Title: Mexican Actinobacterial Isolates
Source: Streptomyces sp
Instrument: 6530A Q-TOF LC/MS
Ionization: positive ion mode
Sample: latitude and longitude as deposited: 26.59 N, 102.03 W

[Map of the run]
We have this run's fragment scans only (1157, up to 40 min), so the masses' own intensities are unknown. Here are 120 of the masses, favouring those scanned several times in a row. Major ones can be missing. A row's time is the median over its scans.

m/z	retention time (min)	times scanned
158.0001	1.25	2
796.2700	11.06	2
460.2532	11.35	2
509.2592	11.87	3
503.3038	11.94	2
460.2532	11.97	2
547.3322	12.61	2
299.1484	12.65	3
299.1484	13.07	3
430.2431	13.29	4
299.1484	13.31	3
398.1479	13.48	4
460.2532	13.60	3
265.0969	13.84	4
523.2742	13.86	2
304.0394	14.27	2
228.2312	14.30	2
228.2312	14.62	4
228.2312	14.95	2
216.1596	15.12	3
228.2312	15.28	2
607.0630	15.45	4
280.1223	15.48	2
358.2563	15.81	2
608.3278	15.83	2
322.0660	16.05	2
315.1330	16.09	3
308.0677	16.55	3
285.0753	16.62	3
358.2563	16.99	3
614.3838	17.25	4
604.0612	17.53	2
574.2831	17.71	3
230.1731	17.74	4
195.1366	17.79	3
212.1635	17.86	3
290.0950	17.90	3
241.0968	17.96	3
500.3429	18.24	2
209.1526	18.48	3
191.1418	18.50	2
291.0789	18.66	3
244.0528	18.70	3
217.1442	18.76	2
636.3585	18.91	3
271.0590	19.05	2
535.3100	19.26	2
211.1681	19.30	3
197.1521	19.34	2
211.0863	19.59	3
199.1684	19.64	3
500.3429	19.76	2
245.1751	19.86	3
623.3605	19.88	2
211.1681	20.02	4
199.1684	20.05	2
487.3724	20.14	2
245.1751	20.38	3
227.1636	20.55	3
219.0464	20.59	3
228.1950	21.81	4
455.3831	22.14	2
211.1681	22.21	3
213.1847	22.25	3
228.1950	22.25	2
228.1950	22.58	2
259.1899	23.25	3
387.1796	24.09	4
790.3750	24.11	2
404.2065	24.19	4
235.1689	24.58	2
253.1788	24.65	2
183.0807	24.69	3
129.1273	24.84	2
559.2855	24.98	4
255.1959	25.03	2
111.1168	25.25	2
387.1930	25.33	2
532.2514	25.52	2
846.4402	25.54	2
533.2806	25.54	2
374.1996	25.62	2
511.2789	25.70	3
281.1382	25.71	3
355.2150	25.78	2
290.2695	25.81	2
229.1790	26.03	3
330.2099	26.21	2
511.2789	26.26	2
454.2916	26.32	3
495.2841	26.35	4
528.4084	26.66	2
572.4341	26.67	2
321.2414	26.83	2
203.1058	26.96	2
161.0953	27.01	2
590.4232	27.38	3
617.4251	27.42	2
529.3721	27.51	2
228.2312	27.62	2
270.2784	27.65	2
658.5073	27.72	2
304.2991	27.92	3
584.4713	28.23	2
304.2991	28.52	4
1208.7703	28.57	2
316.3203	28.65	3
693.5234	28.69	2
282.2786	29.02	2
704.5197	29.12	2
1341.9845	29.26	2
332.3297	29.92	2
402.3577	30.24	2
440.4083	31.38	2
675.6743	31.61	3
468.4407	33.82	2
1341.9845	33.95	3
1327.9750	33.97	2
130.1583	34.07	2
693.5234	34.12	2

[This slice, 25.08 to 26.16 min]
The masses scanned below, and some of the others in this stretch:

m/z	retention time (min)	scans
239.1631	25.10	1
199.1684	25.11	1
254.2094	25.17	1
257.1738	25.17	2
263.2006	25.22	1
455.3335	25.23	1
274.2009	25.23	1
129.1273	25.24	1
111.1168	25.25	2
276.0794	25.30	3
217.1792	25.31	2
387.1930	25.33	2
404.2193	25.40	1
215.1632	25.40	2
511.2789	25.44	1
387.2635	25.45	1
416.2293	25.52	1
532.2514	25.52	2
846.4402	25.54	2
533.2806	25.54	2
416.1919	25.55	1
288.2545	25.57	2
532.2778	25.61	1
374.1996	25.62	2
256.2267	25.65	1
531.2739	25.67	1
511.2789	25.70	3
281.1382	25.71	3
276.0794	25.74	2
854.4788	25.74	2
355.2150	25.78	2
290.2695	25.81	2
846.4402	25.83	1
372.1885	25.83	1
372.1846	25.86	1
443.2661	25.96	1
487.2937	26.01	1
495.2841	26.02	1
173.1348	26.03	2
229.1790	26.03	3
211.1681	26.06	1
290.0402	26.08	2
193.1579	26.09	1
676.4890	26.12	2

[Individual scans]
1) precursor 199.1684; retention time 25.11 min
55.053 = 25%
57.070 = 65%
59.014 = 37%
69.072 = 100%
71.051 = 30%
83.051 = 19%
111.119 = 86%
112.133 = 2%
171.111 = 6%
Ion formula C12H23O2+; adduct and structure open. Estimated probability 1.00.
Assigned peaks: 111.119 C8H15+ (C4H8O2 lost) | 59.014 C2H3O2+ | 57.070 C4H9+ | 55.053 C4H7+
Ranked candidates for C12H24O3 [M+H-H2O]+: CC(C)C(=O)OCC(C)(C)C(O)C(C)C 15% | other 85%

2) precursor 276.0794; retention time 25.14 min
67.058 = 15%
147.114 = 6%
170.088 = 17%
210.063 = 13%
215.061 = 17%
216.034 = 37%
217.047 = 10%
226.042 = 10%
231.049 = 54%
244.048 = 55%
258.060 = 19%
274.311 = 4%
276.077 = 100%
Ion formula probably C13H14N3O2S+.

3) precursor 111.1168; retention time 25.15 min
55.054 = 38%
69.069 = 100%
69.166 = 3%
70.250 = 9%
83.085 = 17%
Ion formula C8H15+; adduct and structure open. Estimated probability 1.00.
Assigned peaks: 83.085 C6H11+ (C2H4 lost) | 69.069 C5H9+ (C3H6 lost) | 55.054 C4H7+ (C4H8 lost)

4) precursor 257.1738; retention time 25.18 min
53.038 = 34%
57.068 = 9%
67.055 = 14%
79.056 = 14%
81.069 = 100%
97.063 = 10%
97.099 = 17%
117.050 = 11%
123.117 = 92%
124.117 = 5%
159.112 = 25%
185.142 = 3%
Ion formula probably C14H25O4+. This scan alone may not settle the call. Estimated probability 0.62.
Assigned peaks: 123.117 C9H15+ | 97.099 C7H13+ | 81.069 C6H9+ | 79.056 C6H7+ | 67.055 C5H7+ | 53.038 C4H5+

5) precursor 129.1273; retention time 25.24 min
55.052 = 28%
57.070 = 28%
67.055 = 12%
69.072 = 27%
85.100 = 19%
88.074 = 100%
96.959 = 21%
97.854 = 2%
Ion formula C8H17O+; adduct and structure open. This scan alone may not settle the call. Some main peaks are unassigned, so the spectrum may be mixed.

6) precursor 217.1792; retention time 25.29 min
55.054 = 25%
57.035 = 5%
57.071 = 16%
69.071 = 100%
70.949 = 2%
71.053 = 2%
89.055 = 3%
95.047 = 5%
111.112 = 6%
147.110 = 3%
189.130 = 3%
C12H25O3+; most likely C12H24O3 as [M+H]+. No structure assigned. Estimated probability 0.94.
Assigned peaks: 69.071 C5H9+ | 57.071 C4H9+ | 57.035 C3H5O+ | 55.054 C4H7+
Ranked candidates for C12H24O3 [M+H]+: CC(C)C(=O)OCC(C)(C)C(O)C(C)C 28% | (1-hydroxy-2,2,4-trimethylpentan-3-yl) 2-methylpropanoate, CC(C)C(=O)OC(C(C)C)C(C)(C)CO 7% | 3-hydroxy-2,4,4-trimethylpentyl 2-methylpropanoate, CC(C)C(=O)OCC(C)C(O)C(C)(C)C 3% | CC(C)C(=O)OC(C(C)CO)C(C)(C)C 3% | other 59%

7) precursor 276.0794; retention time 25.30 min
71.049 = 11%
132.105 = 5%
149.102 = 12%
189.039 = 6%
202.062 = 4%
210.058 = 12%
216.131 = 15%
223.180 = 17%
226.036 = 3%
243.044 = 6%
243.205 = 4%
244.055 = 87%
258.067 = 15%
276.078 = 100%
[M+H]+ of C13H13N3O2S, probably Collismycin A, COc1cc(-c2ccccn2)nc(C=NO)c1SC. This scan alone may not settle the call. Estimated probability 0.75.
Assigned peaks: 276.078 precursor | 258.067 C13H12N3OS+ (H2O lost) | 244.055 C12H10N3OS+ (CH4O lost) | 210.058 C10H12NO2S+ (C3H2N2 lost) | 71.049 C4H7O+
Ranked candidates for C13H13N3O2S [M+H]+: Collismycin A, COc1cc(-c2ccccn2)nc(C=NO)c1SC 75% | other 25%

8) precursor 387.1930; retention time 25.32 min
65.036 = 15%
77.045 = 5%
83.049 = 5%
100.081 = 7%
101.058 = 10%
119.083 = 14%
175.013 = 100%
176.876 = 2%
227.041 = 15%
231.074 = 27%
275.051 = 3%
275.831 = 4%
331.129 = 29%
Ion formula probably C21H27N2O5+. This scan alone may not settle the call. Estimated probability 0.74.
Assigned peaks: 331.129 C17H19N2O5+ (C4H8 lost) | 231.074 C12H11N2O3+ | 101.058 C5H9O2+ | 83.049 C5H7O+

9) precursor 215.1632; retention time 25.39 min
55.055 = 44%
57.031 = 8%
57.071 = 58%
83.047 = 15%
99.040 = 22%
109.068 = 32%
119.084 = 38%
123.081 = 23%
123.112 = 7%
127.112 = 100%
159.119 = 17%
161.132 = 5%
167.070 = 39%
Ion formula C12H23O3+; adduct and structure open. This scan alone may not settle the call. Estimated probability 0.94.
Assigned peaks: 161.132 C12H17+ (3 H2O lost) | 127.112 C8H15O+ (C4H8O2 lost) | 119.084 C9H11+ | 57.071 C4H9+ | 55.055 C4H7+

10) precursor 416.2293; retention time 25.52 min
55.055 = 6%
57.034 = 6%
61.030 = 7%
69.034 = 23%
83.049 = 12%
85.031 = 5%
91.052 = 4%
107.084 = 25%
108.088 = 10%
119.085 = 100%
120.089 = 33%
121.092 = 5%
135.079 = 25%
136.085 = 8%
By mass alone: 61.030 C2H5O2+, 57.034 C3H5O+, 55.055 C4H7+.

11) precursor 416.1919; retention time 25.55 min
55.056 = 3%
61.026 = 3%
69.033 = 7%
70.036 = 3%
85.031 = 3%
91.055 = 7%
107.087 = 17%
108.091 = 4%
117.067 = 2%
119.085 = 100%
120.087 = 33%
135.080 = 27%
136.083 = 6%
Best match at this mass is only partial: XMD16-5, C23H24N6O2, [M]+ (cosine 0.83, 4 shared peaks). By mass alone: 107.087 C8H11+.

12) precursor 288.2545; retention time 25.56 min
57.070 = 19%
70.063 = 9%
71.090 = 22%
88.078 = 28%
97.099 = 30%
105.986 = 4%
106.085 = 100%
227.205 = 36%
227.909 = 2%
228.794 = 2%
[M+H]+ of C16H33NO3: Lauryl diethanolamide, CCCCCCCCCCCC(=O)N(CCO)CCO, or an isomer much like it. Estimated probability 0.95. Class: Fatty Acyls.
Assigned peaks: 106.085 C4H12NO2+ | 97.099 C7H13+ | 70.063 C4H8N+ | 57.070 C4H9+
Ranked candidates for C16H33NO3 [M+H]+: Lauryl diethanolamide, CCCCCCCCCCCC(=O)N(CCO)CCO 15% | other 85%

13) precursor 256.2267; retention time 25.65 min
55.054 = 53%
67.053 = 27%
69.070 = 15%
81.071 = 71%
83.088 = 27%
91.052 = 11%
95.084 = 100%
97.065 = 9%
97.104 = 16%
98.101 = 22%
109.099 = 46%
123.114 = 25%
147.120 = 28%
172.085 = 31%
Ion formula C15H30NO2+; adduct and structure open. Estimated probability 1.00.
Assigned peaks: 97.065 C6H9O+ | 95.084 C7H11+ | 91.052 C7H7+ | 81.071 C6H9+ | 69.070 C5H9+ | 67.053 C5H7+ | 55.054 C4H7+

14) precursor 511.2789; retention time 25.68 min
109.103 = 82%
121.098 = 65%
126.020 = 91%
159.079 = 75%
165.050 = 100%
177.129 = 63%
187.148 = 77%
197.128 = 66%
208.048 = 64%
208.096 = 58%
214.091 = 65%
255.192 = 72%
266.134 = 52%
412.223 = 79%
No confident match or formula.

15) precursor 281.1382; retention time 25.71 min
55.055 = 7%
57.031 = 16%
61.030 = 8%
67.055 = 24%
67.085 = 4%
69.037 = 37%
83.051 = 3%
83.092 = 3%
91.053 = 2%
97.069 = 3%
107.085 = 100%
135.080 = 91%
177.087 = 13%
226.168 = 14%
Ion formula C15H21O5+; adduct and structure open. Estimated probability 1.00.
Assigned peaks: 135.080 C9H11O+ | 107.085 C8H11+ | 67.055 C5H7+ | 61.030 C2H5O2+ | 55.055 C4H7+
Ranked candidates for C15H22O6 [M+H-H2O]+: Cc1ccc(C2OC(CO)C(O)C(C(O)CO)O2)cc1C 18% | Cc1ccc(C2OCC(O)C(C(O)C(O)CO)O2)cc1C 8% | other 74%

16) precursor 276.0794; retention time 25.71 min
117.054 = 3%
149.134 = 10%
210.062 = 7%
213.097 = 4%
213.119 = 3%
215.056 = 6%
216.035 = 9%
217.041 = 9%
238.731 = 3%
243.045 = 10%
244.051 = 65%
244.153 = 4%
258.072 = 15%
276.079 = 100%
[M+H]+ of C13H13N3O2S; best candidate, uncertain: Collismycin A, COc1cc(-c2ccccn2)nc(C=NO)c1SC. Estimated probability 0.67. Class: Pyridines and derivatives.
Assigned peaks: 276.079 precursor | 258.072 C13H12N3OS+ (H2O lost) | 244.051 C12H10N3OS+ (CH4O lost) | 217.041 C11H9N2OS+ (C2H5NO lost)
Ranked candidates for C13H13N3O2S [M+H]+: Collismycin A, COc1cc(-c2ccccn2)nc(C=NO)c1SC 67% | other 33%

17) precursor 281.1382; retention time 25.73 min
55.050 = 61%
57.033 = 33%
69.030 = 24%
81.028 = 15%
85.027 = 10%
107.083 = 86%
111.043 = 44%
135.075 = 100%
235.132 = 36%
Ion formula probably C15H21O5+. This scan alone may not settle the call. Some main peaks are unassigned, so the spectrum may be mixed.

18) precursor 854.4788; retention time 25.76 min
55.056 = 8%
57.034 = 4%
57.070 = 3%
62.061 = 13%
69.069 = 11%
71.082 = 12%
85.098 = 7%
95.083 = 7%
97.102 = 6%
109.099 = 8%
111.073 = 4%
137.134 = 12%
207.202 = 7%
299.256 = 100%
By mass alone: 97.102 C7H13+, 69.069 C5H9+, 62.061 C2H8NO+, 55.056 C4H7+.

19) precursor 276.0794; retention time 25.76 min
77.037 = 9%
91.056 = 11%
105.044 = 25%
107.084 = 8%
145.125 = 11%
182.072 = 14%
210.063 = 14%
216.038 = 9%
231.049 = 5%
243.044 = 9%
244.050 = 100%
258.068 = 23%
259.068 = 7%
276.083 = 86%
[M+H]+ of C13H13N3O2S, probably Collismycin A, COc1cc(-c2ccccn2)nc(C=NO)c1SC.

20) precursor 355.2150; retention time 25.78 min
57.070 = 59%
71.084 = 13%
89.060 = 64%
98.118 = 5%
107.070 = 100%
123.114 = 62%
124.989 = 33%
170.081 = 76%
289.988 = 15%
[M+H]+ of C16H34O6S; a weak lead is 2-(2-dodecoxyethoxy)ethyl hydrogen sulfate, CCCCCCCCCCCCOCCOCCOS(=O)(=O)O or something close to it. Estimated probability 0.59.
Assigned peaks: 107.070 C4H11O3+ | 89.060 C4H9O2+ | 71.084 C5H11+ | 57.070 C4H9+

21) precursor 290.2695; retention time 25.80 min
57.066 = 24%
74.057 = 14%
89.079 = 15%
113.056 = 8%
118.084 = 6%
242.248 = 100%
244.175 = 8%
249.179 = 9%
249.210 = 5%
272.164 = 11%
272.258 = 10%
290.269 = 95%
Ion formula probably C16H36NO3+. Estimated probability 0.82.
Assigned peaks: 290.269 precursor | 272.258 C16H34NO2+ (H2O lost) | 242.248 C15H32NO+ (CH4O2 lost)

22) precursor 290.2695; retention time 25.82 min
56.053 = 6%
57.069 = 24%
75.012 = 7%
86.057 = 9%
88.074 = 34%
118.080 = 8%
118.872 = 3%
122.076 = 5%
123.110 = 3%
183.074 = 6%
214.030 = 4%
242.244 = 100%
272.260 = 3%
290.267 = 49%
Ion formula probably C16H36NO3+. This scan alone may not settle the call.

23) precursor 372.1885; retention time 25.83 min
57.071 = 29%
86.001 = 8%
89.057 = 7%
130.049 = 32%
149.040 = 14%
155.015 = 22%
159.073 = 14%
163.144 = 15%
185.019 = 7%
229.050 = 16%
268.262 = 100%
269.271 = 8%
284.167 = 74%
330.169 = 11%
By mass alone: 57.071 C4H9+.

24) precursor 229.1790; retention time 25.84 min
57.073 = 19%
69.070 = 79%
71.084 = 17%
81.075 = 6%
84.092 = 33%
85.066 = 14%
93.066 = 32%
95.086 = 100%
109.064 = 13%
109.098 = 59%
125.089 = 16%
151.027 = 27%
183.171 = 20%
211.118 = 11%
Ion formula probably C13H25O3+. Estimated probability 0.69.
Assigned peaks: 109.064 C7H9O+ | 95.086 C7H11+ | 85.066 C5H9O+ | 71.084 C5H11+ | 69.070 C5H9+
Ranked candidates for C13H24O3 [M+H]+: 2-oxo-tridecanoic acid, CCCCCCCCCCCC(=O)C(=O)O 17% | other 83%

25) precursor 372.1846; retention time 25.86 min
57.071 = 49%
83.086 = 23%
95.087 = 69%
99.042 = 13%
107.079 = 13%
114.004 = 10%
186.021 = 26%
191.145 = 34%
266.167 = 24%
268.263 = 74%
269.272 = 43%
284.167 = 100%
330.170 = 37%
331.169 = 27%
Mass differences fit C2H2O to 330.170. By mass alone: 95.087 C7H11+, 83.086 C6H11+, 57.071 C4H9+.

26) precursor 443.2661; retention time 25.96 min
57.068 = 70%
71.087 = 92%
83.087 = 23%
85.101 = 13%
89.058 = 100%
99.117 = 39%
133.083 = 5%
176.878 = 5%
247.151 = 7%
Formula candidates: C23H39O8+, score 0.30. By mass alone: 99.117 C7H15+, 89.058 C4H9O2+, 85.101 C6H13+, 83.087 C6H11+, 71.087 C5H11+, 57.068 C4H9+. Often a marker: 89.058 (polyethylene glycol unit); isomers are possible.

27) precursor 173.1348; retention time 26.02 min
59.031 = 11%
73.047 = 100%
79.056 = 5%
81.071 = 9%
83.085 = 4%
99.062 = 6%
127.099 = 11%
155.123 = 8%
Reads as siloxane background ion. Estimated probability 0.95.

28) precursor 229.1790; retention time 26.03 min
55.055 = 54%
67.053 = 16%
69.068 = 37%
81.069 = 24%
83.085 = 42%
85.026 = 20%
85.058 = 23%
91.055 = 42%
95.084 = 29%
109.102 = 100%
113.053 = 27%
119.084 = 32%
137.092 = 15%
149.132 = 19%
Ion formula probably C13H25O3+. Estimated probability 0.80.
Assigned peaks: 149.132 C11H17+ | 119.084 C9H11+ | 109.102 C8H13+ | 95.084 C7H11+ | 91.055 C7H7+ | 83.085 C6H11+ | 81.069 C6H9+ | 67.053 C5H7+ | 55.055 C4H7+

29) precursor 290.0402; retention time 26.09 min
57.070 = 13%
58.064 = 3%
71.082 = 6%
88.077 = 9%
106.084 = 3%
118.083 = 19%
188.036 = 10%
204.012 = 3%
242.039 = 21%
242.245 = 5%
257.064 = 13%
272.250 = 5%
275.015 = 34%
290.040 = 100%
By mass alone: 88.077 C4H10NO+, 58.064 C3H8N+, 57.070 C4H9+.

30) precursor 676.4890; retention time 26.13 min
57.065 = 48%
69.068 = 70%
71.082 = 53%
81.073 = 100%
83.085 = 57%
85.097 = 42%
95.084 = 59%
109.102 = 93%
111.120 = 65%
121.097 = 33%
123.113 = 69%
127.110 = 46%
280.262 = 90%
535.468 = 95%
phosphatidylethanolamine; PE 31:1; C36H70NO8P; [M+H]+.
Assigned peaks: 535.468 C34H63O4+ | 280.262 C18H34NO+ | 127.110 C8H15O+ | 109.102 C8H13+ | 95.084 C7H11+ | 83.085 C6H11+

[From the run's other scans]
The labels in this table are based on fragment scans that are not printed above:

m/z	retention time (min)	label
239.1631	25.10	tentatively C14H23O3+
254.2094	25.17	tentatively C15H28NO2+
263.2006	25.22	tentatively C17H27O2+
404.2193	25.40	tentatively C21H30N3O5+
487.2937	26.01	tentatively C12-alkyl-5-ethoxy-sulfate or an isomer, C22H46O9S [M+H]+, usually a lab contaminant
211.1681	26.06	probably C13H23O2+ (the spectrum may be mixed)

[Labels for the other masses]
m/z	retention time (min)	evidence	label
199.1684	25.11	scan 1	C12H23O2+
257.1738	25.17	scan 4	tentatively C14H25O4+
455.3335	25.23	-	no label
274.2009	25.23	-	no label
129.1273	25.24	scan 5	probably C8H17O+ (the spectrum may be mixed)
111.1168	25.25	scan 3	C8H15+
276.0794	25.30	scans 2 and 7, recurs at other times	likely Collismycin A, C13H13N3O2S [M+H]+ (perhaps background, or a peak's tail)
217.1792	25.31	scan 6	probably C12H24O3 [M+H]+
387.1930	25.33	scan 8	tentatively C21H27N2O5+
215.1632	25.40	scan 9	probably C12H23O3+
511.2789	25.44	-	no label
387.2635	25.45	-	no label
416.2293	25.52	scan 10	no label
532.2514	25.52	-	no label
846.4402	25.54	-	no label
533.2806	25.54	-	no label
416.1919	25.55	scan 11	no label
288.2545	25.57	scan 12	Lauryl diethanolamide or an isomer, C16H33NO3 [M+H]+, usually a lab contaminant
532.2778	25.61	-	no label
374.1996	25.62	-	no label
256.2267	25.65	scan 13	C15H30NO2+
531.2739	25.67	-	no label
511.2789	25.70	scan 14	no label
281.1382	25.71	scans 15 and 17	C15H21O5+
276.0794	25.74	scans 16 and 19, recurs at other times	likely Collismycin A, C13H13N3O2S [M+H]+ (perhaps background, or a peak's tail)
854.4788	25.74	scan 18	no label
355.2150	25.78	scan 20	tentatively 2-(2-dodecoxyethoxy)ethyl hydrogen sulfate or an isomer, C16H34O6S [M+H]+, usually a lab contaminant
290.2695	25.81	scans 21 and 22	tentatively C16H36NO3+
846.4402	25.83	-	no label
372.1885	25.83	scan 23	no label
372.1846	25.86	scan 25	no label
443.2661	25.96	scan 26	no label
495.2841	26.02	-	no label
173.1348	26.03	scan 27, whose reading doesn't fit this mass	no label
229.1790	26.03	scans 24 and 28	tentatively C13H25O3+
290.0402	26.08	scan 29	no label
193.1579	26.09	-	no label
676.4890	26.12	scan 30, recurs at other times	PE 31:1, C36H70NO8P [M+H]+ (perhaps background, or a peak's tail)